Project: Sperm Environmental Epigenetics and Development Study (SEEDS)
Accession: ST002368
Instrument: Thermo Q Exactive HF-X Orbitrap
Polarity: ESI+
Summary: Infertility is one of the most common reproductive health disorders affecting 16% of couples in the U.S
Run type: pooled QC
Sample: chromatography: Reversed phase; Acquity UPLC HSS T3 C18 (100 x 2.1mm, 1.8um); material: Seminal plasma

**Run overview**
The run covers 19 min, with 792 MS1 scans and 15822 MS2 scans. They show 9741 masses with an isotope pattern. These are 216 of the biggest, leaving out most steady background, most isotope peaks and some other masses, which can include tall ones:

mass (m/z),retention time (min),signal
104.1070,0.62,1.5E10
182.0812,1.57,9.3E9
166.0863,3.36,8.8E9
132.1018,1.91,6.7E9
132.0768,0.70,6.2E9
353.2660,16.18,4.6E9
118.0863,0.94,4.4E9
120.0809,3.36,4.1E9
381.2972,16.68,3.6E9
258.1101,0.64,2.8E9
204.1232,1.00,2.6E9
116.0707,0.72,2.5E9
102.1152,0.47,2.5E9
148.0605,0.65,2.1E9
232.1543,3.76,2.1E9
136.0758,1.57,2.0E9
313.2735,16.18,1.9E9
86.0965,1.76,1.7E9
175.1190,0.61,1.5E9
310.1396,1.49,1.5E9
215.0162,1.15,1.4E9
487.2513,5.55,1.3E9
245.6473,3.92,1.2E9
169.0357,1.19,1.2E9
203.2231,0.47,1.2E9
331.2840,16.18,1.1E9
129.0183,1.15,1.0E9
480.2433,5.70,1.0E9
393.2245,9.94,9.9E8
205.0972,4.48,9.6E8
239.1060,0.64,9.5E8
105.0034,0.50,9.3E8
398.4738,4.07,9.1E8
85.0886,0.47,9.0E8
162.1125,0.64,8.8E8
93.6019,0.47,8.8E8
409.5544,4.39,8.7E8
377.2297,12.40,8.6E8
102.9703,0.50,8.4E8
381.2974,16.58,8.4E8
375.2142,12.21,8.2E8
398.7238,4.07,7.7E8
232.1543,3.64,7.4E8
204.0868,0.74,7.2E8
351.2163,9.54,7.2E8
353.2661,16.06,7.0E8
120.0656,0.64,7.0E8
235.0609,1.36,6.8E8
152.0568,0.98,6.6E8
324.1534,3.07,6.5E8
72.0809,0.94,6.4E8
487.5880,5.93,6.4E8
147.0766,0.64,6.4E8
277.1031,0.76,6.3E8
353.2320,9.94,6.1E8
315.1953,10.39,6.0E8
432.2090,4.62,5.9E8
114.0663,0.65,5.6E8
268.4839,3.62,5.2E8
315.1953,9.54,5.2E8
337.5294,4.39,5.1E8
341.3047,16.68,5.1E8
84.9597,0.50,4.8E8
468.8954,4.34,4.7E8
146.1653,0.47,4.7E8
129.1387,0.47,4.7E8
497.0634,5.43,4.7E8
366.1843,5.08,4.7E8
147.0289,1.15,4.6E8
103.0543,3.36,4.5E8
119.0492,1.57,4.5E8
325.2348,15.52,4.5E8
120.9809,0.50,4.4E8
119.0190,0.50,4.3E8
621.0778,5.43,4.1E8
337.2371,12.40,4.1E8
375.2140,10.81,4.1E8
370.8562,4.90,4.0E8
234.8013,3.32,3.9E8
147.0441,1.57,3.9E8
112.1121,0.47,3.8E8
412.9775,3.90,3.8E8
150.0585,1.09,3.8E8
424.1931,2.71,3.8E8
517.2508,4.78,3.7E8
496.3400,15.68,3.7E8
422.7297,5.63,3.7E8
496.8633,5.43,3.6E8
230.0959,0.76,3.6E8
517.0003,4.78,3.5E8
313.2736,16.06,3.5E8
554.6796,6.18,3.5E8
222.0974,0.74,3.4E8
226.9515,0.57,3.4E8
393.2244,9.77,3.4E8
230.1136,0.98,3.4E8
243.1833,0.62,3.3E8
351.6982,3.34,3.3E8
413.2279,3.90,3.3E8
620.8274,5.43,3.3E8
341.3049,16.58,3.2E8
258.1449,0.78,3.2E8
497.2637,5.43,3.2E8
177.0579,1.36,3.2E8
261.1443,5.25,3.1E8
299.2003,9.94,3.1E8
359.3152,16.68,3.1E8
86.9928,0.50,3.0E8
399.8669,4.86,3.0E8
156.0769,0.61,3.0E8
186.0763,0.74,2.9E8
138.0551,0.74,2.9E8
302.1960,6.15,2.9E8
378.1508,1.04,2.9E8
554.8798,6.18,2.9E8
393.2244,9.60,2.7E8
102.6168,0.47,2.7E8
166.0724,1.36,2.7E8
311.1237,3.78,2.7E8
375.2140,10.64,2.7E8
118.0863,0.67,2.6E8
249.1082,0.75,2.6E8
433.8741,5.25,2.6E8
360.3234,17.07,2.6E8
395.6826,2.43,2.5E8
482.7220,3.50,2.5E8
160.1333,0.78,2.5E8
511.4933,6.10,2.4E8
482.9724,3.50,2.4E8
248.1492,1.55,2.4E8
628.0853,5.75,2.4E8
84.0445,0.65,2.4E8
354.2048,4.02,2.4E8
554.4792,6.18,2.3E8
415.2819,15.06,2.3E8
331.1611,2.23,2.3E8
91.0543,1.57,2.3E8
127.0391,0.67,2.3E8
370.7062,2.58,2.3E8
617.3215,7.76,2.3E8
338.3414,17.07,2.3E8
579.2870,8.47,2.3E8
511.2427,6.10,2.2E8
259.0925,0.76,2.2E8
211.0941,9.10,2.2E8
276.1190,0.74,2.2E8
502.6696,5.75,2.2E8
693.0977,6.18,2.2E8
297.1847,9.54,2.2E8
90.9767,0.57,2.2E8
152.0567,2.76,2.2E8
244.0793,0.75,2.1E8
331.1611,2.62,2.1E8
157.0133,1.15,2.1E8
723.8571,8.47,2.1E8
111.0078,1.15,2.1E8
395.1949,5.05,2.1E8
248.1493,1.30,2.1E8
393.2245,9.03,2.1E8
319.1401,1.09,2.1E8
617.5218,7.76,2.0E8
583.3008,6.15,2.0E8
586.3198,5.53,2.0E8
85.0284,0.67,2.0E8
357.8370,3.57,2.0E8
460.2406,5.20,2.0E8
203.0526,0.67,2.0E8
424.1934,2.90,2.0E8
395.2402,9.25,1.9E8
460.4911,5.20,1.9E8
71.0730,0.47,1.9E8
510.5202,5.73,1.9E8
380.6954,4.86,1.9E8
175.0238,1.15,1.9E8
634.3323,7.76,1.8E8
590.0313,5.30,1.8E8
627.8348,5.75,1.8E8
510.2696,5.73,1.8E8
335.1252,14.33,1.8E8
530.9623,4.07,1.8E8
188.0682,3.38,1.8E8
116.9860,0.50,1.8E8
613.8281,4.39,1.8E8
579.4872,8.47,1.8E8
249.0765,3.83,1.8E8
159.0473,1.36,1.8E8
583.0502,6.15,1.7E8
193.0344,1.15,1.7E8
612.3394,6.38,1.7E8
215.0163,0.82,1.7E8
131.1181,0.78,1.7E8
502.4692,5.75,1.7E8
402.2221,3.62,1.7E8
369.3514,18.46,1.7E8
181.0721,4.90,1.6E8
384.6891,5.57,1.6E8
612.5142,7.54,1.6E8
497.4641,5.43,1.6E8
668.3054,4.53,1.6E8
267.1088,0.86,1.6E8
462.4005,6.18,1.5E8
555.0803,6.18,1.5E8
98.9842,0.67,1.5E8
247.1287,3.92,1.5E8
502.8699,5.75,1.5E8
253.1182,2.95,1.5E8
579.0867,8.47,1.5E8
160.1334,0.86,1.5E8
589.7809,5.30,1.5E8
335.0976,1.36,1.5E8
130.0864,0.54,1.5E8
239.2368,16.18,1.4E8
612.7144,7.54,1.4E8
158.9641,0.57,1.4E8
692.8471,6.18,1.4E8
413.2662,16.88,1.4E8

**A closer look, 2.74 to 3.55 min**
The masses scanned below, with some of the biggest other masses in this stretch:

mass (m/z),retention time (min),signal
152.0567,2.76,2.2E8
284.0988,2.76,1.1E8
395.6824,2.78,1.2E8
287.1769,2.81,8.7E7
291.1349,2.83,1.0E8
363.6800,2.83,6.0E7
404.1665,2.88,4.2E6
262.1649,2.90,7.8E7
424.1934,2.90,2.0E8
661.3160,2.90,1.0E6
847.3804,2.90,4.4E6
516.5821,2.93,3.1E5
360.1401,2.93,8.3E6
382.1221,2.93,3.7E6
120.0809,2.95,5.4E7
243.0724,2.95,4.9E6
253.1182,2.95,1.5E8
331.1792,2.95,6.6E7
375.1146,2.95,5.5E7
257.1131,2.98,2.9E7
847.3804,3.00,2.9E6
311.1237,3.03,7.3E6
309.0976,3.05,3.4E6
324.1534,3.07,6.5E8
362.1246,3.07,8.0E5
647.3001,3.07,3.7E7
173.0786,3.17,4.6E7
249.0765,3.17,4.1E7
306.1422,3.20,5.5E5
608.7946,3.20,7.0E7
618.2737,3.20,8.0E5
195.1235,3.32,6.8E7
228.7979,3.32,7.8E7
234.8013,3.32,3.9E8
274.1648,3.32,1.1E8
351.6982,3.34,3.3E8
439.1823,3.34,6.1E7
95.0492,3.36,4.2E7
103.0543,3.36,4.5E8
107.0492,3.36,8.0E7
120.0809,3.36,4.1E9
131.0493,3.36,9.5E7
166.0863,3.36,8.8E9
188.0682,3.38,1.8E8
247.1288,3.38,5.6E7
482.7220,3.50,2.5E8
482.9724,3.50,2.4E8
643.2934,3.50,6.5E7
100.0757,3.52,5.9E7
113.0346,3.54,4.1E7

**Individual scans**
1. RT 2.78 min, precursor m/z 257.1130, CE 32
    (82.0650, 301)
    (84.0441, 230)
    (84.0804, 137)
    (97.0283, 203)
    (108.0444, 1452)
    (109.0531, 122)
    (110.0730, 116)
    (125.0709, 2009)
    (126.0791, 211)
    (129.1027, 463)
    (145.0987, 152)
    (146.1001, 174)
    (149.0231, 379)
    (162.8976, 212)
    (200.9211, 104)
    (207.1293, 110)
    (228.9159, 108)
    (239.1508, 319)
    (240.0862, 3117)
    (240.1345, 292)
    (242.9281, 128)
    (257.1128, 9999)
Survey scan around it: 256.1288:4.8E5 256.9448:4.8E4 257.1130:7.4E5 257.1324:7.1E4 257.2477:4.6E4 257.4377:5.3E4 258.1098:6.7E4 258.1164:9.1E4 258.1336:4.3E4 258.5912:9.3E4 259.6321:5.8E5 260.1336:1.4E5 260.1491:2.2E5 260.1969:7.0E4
Ion formula C11H17N2O5+; adduct and structure open.
Assigned peaks:
  m/z 257.1128 C11H17N2O5+ (precursor)
  m/z 240.0862 C11H14NO5+ (NH3 lost)
  m/z 149.0231 C8H5O3+
  m/z 129.1027 C6H13N2O+
  m/z 125.0709 C6H9N2O+
  m/z 108.0444 C6H6NO+
  m/z 97.0283 C5H5O2+
  m/z 84.0804 C5H10N+
  m/z 84.0441 C4H6NO+
  m/z 82.0650 C5H8N+

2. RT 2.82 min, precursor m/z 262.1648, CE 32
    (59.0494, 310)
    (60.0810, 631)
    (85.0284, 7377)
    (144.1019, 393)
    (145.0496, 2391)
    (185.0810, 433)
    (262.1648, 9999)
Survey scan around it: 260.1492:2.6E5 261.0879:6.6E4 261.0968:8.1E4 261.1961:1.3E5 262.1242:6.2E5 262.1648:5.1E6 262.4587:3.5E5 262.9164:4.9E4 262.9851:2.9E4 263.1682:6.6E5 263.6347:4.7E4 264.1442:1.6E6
Fragments are those of a acylcarnitine. Mass fits CAR 5:0;O, C12H23NO5, as [M+H]+.
Assigned peaks:
  m/z 262.1648 C12H24NO5+ (precursor)
  m/z 185.0810 C9H13O4+
  m/z 145.0496 C6H9O4+
  m/z 144.1019 C7H14NO2+
  m/z 85.0284 C4H5O2+
  m/z 60.0810 C3H10N+
  m/z 59.0494 C3H7O+

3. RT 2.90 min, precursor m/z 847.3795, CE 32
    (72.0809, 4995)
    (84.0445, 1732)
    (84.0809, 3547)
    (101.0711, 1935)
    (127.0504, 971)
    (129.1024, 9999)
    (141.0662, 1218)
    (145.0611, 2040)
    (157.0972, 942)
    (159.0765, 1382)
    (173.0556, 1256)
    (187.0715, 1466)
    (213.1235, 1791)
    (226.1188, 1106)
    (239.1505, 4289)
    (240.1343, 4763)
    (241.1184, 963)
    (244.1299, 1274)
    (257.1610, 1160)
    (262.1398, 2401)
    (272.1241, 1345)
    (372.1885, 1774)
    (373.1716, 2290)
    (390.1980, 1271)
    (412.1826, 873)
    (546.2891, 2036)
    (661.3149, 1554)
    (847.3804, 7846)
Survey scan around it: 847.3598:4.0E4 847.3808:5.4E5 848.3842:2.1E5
Ion C33H55N10O16+, likely [M+H]+ of C33H54N10O16; structure open. Likely class: Carboxylic acids and derivatives.
Assigned peaks:
  m/z 847.3804 C33H55N10O16+ (precursor)
  m/z 272.1241 C11H18N3O5+
  m/z 262.1398 C10H20N3O5+
  m/z 257.1610 C11H21N4O3+
  m/z 241.1184 C11H17N2O4+
  m/z 240.1343 C11H18N3O3+
  m/z 239.1505 C11H19N4O2+
  m/z 226.1188 C10H16N3O3+
  m/z 213.1235 C10H17N2O3+
  m/z 187.0715 C7H11N2O4+
  m/z 173.0556 C6H9N2O4+
  m/z 159.0765 C6H11N2O3+
  m/z 157.0972 C7H13N2O2+
  m/z 145.0611 C5H9N2O3+
  m/z 141.0662 C6H9N2O2+
  m/z 129.1024 C6H13N2O+
  m/z 127.0504 C5H7N2O2+
  m/z 101.0711 C4H9N2O+
  m/z 84.0809 C5H10N+
  m/z 84.0445 C4H6NO+
  m/z 72.0809 C4H10N+

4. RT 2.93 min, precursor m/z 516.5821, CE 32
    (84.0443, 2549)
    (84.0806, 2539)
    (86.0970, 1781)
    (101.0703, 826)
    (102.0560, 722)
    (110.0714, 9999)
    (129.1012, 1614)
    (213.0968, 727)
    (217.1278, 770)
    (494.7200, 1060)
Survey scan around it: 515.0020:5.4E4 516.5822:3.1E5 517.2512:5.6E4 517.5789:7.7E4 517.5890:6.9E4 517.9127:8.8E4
Small ions: 110.0714 C5H8N3+, 86.0970 C5H12N+, 84.0806 C5H10N+, 84.0443 C4H6NO+. Possible markers: 110.0714 (histidine immonium), 86.0970 (leucine or isoleucine immonium), 84.0806 (lysine or pipecolate immonium). No formula scored well. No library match.

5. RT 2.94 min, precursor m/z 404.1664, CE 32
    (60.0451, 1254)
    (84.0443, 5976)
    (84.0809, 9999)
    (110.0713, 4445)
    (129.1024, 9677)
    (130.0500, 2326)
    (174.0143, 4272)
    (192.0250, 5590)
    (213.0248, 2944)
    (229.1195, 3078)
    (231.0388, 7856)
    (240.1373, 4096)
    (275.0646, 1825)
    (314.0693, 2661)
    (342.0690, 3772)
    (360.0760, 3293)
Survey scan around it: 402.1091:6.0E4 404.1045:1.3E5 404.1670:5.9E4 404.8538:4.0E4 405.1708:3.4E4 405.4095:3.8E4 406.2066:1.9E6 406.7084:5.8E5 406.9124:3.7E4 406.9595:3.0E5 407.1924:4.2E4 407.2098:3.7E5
Small ions: 130.0500 C5H8NO3+, 129.1024 C6H13N2O+, 110.0713 C5H8N3+, 84.0809 C5H10N+, 84.0443 C4H6NO+. Possible markers: 110.0713 (histidine immonium), 84.0809 (lysine or pipecolate immonium), 84.0443 (glutamate or glutamine fragment). No formula scored well. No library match. The spectrum may be mixed.

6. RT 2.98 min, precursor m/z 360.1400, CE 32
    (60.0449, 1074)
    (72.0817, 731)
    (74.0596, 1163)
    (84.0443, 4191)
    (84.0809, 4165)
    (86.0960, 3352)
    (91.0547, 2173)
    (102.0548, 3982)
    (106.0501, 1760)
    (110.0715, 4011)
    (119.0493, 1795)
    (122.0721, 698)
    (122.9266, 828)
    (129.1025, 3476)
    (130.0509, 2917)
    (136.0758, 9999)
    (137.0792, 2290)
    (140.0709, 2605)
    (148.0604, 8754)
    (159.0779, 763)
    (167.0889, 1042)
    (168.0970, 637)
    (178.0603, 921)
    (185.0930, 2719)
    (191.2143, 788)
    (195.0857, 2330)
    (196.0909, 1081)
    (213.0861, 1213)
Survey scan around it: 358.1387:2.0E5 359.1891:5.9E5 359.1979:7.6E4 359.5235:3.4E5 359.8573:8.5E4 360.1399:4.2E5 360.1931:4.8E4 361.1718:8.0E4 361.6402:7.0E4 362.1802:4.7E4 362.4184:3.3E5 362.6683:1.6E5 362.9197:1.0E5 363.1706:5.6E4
Best ion formula, uncertain: C14H22N3O8+. The spectrum may be mixed.
Assigned peaks:
  m/z 195.0857 C7H15O6+
  m/z 185.0930 C8H13N2O3+
  m/z 178.0603 C8H8N3O2+
  m/z 148.0604 C5H10NO4+
  m/z 140.0709 C7H10NO2+
  m/z 136.0758 C8H10NO+
  m/z 130.0509 C5H8NO3+
  m/z 129.1025 C6H13N2O+
  m/z 122.0721 C6H8N3+
  m/z 119.0493 C8H7O+
  m/z 110.0715 C5H8N3+
  m/z 106.0501 C3H8NO3+
  m/z 102.0548 C4H8NO2+
  m/z 91.0547 C7H7+
  m/z 86.0960 C5H12N+
  m/z 84.0809 C5H10N+
  m/z 84.0443 C4H6NO+
  m/z 74.0596 C3H8NO+
  m/z 72.0817 C4H10N+
  m/z 60.0449 C2H6NO+

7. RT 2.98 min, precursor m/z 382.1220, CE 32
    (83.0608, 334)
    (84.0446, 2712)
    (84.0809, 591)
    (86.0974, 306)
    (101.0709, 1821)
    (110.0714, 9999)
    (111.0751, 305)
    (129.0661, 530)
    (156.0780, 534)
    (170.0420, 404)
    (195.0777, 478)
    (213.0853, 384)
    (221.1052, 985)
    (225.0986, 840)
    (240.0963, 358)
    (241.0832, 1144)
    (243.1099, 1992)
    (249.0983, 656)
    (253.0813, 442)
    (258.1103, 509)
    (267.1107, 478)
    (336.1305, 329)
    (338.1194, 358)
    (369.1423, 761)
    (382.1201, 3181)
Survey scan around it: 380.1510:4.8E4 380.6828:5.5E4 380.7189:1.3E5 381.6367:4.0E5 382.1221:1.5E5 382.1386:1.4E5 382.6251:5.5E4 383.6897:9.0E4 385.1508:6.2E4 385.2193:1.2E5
Ion C14H21N3NaO8+, likely [M+Na]+ of C14H21N3O8; structure open. A better scan would help confirm this. The spectrum may be mixed.
Structure candidates for C14H21N3O8 [M+Na]+, most likely first:
  0.14 CC(O)C(NC(=O)C1CCC(=O)N1)C(=O)NC(CCC(=O)O)C(=O)O (in silico)
  0.03 CC=C(NC(=O)C(NC=O)C(C)O)C(=O)NC(CCC(=O)O)C(=O)O (in silico)
  0.83 none of these
Assigned peaks:
  m/z 382.1201 C14H21N3NaO8+ (precursor)
  m/z 258.1103 C13H17NNaO3+
  m/z 253.0813 C11H13N2O5+
  m/z 243.1099 C12H16N2NaO2+
  m/z 241.0832 C13H14NaO3+
  m/z 195.0777 C12H12NaO+
  m/z 170.0420 C5H9NNaO4+
  m/z 156.0780 C9H11NNa+
  m/z 129.0661 C5H9N2O2+
  m/z 110.0714 C5H8N3+
  m/z 101.0709 C4H9N2O+
  m/z 84.0809 C5H10N+
  m/z 84.0446 C4H6NO+

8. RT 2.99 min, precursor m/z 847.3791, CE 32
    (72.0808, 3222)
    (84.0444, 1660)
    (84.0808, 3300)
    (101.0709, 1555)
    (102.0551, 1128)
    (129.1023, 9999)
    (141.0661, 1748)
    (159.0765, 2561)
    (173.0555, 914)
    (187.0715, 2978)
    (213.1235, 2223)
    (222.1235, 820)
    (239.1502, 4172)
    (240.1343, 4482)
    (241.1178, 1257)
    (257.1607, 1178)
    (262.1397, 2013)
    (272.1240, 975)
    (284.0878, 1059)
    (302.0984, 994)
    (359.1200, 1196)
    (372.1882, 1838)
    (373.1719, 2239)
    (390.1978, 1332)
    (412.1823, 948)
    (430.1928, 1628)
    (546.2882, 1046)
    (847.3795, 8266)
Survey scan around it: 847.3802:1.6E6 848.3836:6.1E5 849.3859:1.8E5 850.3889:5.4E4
Ion C33H55N10O16+, likely [M+H]+ of C33H54N10O16; structure open. Likely class: Carboxylic acids and derivatives.
Assigned peaks:
  m/z 847.3795 C33H55N10O16+ (precursor)
  m/z 302.0984 C11H16N3O7+
  m/z 284.0878 C11H14N3O6+
  m/z 272.1240 C11H18N3O5+
  m/z 262.1397 C10H20N3O5+
  m/z 257.1607 C11H21N4O3+
  m/z 241.1178 C11H17N2O4+
  m/z 240.1343 C11H18N3O3+
  m/z 239.1502 C11H19N4O2+
  m/z 222.1235 C11H16N3O2+
  m/z 213.1235 C10H17N2O3+
  m/z 187.0715 C7H11N2O4+
  m/z 173.0555 C6H9N2O4+
  m/z 159.0765 C6H11N2O3+
  m/z 141.0661 C6H9N2O2+
  m/z 129.1023 C6H13N2O+
  m/z 102.0551 C4H8NO2+
  m/z 101.0709 C4H9N2O+
  m/z 84.0808 C5H10N+
  m/z 84.0444 C4H6NO+
  m/z 72.0808 C4H10N+

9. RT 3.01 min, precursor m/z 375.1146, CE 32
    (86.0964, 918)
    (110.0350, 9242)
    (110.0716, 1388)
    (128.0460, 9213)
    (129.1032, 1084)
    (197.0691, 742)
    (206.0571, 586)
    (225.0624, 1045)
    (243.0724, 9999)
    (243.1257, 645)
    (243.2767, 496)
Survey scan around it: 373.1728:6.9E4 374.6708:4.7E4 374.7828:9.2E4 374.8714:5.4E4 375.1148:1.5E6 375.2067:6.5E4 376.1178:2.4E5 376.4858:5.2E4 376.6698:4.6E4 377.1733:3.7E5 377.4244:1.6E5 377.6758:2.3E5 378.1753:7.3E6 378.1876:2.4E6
[M+H]+ of C13H18N4O9, probably Nc1c(C(=O)NC(CC(=O)O)C(=O)O)ncn1C1OC(CO)C(O)C1O. Likely class: Purine nucleosides.
Structure candidates for C13H18N4O9 [M+H]+, most likely first:
  0.73 Nc1c(C(=O)NC(CC(=O)O)C(=O)O)ncn1C1OC(CO)C(O)C1O
  0.27 none of these
Assigned peaks:
  m/z 243.0724 C8H11N4O5+ (piece *n1cnc(C(=O)NC(CC(=O)O)C(=O)O)c1N)
  m/z 225.0624 C8H9N4O4+
  m/z 206.0571 C9H8N3O3+
  m/z 129.1032 C6H13N2O+
  m/z 128.0460 C4H6N3O2+
  m/z 110.0716 C5H8N3+
  m/z 110.0350 C4H4N3O+
  m/z 86.0964 C5H12N+

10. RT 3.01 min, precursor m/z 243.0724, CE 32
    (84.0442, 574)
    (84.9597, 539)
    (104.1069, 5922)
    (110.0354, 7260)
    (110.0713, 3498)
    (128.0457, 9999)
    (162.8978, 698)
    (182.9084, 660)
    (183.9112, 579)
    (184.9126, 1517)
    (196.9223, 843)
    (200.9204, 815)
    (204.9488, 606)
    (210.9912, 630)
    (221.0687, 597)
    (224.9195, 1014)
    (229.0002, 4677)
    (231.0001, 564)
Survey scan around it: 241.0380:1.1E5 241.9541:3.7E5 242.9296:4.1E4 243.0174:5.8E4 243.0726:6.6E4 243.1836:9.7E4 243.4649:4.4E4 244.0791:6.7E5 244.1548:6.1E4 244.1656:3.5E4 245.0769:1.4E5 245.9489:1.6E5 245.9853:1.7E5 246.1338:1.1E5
Comes out with scan 9, which has this ion among its fragments, so it may be a piece broken off in the ion source. Without that clue: Small ions: 110.0713 C5H8N3+, 104.1069 C5H14NO+, 84.0442 C4H6NO+. Possible markers: 110.0713 (histidine immonium), 104.1069 (choline). No formula scored well. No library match. The spectrum may be mixed.

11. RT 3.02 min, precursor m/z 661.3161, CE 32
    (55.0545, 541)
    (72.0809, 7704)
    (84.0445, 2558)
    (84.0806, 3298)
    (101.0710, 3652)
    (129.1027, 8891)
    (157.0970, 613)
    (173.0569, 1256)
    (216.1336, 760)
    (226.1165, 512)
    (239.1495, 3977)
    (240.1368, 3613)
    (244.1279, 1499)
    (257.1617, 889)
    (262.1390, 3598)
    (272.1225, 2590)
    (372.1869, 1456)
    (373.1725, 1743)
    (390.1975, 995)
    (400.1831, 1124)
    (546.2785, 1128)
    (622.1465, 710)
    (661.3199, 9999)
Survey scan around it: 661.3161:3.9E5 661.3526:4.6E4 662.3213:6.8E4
Appears at about the same time as scan 3, whose fragments include this mass, so it may be a piece broken off in the ion source. From this scan alone: Small ions: 157.0970 C7H13N2O2+, 129.1027 C6H13N2O+, 101.0710 C4H9N2O+, 84.0806 C5H10N+, 84.0445 C4H6NO+, 72.0809 C4H10N+, 55.0545 C4H7+. Possible markers: 84.0806 (lysine or pipecolate immonium), 84.0445 (glutamate or glutamine fragment). Tentative formulas, best first: C24H50N6O13P+, score 0.30. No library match.

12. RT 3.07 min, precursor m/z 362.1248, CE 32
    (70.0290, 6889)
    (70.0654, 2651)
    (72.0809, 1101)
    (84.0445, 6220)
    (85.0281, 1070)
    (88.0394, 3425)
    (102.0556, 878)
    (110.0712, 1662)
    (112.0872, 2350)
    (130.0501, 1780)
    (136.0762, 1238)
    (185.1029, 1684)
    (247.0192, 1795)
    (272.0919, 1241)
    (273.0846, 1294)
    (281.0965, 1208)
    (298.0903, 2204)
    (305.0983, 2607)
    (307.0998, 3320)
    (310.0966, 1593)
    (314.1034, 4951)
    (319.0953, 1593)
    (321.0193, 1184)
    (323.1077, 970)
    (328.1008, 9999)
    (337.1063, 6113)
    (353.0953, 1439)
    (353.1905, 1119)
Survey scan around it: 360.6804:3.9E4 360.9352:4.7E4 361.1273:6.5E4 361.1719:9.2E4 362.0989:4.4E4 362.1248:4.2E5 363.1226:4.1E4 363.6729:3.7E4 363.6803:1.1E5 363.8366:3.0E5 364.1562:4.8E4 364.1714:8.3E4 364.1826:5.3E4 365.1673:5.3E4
Small ions: 136.0762 C8H10NO+, 130.0501 C5H8NO3+, 112.0872 C5H10N3+, 110.0712 C5H8N3+, 102.0556 C4H8NO2+, 88.0394 C3H6NO2+, 85.0281 C4H5O2+, 84.0445 C4H6NO+, 72.0809 C4H10N+, 70.0654 C4H8N+, 70.0290 C3H4NO+. Possible markers: 110.0712 (histidine immonium), 84.0445 (glutamate or glutamine fragment), 70.0654 (proline immonium). No formula scored well. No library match.

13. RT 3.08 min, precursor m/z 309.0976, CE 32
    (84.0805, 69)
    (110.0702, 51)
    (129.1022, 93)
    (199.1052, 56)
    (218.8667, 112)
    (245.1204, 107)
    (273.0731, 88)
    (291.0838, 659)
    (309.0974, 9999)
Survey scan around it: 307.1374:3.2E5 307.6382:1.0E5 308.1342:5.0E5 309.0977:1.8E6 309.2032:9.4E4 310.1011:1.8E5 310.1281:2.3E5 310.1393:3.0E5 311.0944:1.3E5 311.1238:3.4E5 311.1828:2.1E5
Small ions: 129.1022 C6H13N2O+, 84.0805 C5H10N+. No formula scored well. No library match.

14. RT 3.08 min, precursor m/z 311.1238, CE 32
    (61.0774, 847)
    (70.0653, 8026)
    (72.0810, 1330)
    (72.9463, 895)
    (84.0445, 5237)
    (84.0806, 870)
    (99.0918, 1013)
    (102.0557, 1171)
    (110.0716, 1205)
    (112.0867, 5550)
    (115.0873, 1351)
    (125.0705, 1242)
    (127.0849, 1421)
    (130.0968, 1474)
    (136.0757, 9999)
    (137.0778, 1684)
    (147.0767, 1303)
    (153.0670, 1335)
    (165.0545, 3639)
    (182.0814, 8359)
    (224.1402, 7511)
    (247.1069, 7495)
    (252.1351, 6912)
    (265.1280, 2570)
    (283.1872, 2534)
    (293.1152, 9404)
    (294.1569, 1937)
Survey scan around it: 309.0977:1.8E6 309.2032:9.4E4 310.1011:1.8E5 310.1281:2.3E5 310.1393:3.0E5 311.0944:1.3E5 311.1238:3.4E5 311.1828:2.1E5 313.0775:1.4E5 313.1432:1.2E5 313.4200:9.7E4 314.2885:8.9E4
Likely alpha-Glutamyl-Tyrosine, NC(CCC(=O)O)C(=O)NC(Cc1ccc(O)cc1)C(=O)O or a close isomer (C14H18N2O6, [M+H]+).

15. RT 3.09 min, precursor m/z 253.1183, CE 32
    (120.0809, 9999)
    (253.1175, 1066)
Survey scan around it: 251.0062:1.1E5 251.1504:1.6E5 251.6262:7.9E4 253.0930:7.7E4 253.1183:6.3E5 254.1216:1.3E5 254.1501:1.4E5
Likely H-Phe-Ser-OH, NC(Cc1ccccc1)C(=O)NC(CO)C(=O)O or a close isomer (C12H16N2O4, [M+H]+). Likely class: Carboxylic acids and derivatives.
Assigned peaks:
  m/z 253.1175 C12H17N2O4+ (precursor)
  m/z 120.0809 C8H10N+

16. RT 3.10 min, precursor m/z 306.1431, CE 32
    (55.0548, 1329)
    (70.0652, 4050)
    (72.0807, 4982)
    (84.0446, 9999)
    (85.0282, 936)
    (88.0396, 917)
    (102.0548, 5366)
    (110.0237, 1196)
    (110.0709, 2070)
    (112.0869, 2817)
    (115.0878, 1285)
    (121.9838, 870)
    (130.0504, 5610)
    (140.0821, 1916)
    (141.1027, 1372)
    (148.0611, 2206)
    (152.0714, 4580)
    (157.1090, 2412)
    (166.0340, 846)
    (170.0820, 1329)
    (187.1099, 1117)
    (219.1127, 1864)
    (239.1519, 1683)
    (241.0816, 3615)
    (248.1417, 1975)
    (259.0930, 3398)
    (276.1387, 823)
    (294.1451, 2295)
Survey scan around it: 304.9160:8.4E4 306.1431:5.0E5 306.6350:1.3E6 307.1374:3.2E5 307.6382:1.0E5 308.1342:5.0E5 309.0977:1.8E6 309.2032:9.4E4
Small ions: 170.0820 C8H12NO3+, 141.1027 C7H13N2O+, 140.0821 C6H10N3O+, 130.0504 C5H8NO3+, 112.0869 C5H10N3+, 110.0709 C5H8N3+, 110.0237 C5H4NO2+, 102.0548 C4H8NO2+, 88.0396 C3H6NO2+, 85.0282 C4H5O2+, 84.0446 C4H6NO+, 72.0807 C4H10N+, 70.0652 C4H8N+, 55.0548 C4H7+. Possible markers: 110.0709 (histidine immonium), 84.0446 (glutamate or glutamine fragment), 70.0652 (proline immonium). No formula scored well. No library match. The spectrum may be mixed.

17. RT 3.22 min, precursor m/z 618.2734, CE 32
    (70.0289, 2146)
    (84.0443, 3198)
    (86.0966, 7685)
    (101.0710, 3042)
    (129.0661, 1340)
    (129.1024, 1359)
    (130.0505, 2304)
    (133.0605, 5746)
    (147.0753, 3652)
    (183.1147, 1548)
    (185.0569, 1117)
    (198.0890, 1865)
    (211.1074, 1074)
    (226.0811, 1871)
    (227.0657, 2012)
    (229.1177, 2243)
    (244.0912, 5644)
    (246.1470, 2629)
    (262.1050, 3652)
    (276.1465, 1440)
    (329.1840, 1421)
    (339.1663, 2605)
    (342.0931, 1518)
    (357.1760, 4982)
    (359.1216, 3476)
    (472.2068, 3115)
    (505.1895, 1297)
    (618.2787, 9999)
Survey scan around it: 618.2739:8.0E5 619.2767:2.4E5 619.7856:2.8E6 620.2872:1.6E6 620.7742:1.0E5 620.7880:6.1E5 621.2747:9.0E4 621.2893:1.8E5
Small ions: 130.0505 C5H8NO3+, 129.1024 C6H13N2O+, 129.0661 C5H9N2O2+, 101.0710 C4H9N2O+, 86.0966 C5H12N+, 84.0443 C4H6NO+, 70.0289 C3H4NO+. Possible markers: 86.0966 (leucine or isoleucine immonium), 84.0443 (glutamate or glutamine fragment). No formula scored well. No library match.

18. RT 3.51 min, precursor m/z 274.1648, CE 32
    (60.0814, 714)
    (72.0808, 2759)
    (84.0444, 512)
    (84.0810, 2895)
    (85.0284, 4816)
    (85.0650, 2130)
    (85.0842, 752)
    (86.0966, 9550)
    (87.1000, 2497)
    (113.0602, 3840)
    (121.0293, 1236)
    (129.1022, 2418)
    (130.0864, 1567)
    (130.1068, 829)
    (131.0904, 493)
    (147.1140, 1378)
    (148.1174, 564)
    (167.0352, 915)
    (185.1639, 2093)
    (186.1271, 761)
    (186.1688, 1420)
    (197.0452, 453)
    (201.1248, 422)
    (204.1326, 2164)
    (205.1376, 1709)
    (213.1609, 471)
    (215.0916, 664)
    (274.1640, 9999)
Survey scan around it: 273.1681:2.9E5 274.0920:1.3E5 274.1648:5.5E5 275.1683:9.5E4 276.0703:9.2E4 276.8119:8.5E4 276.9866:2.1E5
CAR 6:1;O, C13H23NO5, [M+H]+; acylcarnitine by its class-specific fragments.
Assigned peaks:
  m/z 274.1640 C13H24NO5+ (precursor)
  m/z 215.0916 C10H15O5+ (C3H9N lost)
  m/z 130.0864 C6H12NO2+
  m/z 121.0293 C7H5O2+
  m/z 113.0602 C6H9O2+
  m/z 86.0966 C5H12N+
  m/z 85.0650 C5H9O+
  m/z 85.0284 C4H5O2+
  m/z 84.0810 C5H10N+
  m/z 84.0444 C4H6NO+
  m/z 72.0808 C4H10N+
  m/z 60.0814 C3H10N+

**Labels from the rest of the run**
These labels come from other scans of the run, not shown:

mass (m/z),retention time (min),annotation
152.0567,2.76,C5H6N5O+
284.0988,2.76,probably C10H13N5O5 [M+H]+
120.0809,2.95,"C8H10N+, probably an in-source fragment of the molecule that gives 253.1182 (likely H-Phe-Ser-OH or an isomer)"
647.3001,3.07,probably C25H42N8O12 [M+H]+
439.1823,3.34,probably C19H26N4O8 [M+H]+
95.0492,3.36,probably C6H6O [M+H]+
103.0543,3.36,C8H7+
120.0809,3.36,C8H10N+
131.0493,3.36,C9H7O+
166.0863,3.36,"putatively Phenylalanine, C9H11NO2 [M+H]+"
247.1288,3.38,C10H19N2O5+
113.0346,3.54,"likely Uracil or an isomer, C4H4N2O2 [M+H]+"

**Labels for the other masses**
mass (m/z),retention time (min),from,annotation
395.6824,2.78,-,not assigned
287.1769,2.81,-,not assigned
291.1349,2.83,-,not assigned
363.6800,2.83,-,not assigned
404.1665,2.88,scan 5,not assigned
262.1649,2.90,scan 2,"CAR 5:0;O, C12H23NO5 [M+H]+"
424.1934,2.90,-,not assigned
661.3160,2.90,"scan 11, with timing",probably an in-source fragment of the molecule that gives 847.3804 (C33H54N10O16)
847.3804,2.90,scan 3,probably C33H54N10O16 [M+H]+
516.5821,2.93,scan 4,not assigned
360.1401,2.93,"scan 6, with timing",probably [M+H]+ of the molecule that gives 382.1221 (C14H21N3O8)
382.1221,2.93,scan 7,probably C14H21N3O8 [M+Na]+ (the spectrum may be mixed)
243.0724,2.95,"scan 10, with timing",probably an in-source fragment of the molecule that gives 375.1146 (C13H18N4O9)
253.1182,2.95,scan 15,"likely H-Phe-Ser-OH or an isomer, C12H16N2O4 [M+H]+"
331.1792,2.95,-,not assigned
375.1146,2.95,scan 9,"likely Nc1c(C(=O)NC(CC(=O)O)C(=O)O)ncn1C1OC(CO)C(O)C1O, C13H18N4O9 [M+H]+"
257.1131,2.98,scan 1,C11H17N2O5+
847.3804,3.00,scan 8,probably C33H54N10O16 [M+H]+
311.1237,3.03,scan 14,"likely alpha-Glutamyl-Tyrosine or an isomer, C14H18N2O6 [M+H]+"
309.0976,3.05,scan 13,not assigned
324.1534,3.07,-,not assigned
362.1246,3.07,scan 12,not assigned
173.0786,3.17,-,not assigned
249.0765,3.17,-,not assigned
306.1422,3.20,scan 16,not assigned
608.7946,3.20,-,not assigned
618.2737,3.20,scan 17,not assigned
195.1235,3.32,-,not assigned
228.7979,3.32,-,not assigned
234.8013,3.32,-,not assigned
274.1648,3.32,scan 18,"CAR 6:1;O, C13H23NO5 [M+H]+"
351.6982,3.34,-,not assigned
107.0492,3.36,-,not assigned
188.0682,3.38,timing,probably [M+Na]+ of the molecule that gives 166.0863 (putatively Phenylalanine)
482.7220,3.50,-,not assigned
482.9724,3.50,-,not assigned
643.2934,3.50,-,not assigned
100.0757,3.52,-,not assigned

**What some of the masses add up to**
- At 2.90 min, 2 masses probably come from one molecule, C33H54N10O16: 847.3804 [M+H]+ and 661.3160 fragment.
- At 2.93 min, 2 masses probably come from one molecule, C14H21N3O8: 382.1221 [M+Na]+ and 360.1401 [M+H]+.
- At 2.95 min, 2 masses probably come from one molecule, likely H-Phe-Ser-OH or an isomer (C12H16N2O4): 253.1182 [M+H]+ and 120.0809 fragment.
- At 2.95 min, 2 masses probably come from one molecule, likely Nc1c(C(=O)NC(CC(=O)O)C(=O)O)ncn1C1OC(CO)C(O)C1O (C13H18N4O9): 375.1146 [M+H]+ and 243.0724 fragment.
- At 3.36 min, 2 masses probably come from one molecule, putatively Phenylalanine (C9H11NO2): 166.0863 [M+H]+ and 188.0682 [M+Na]+.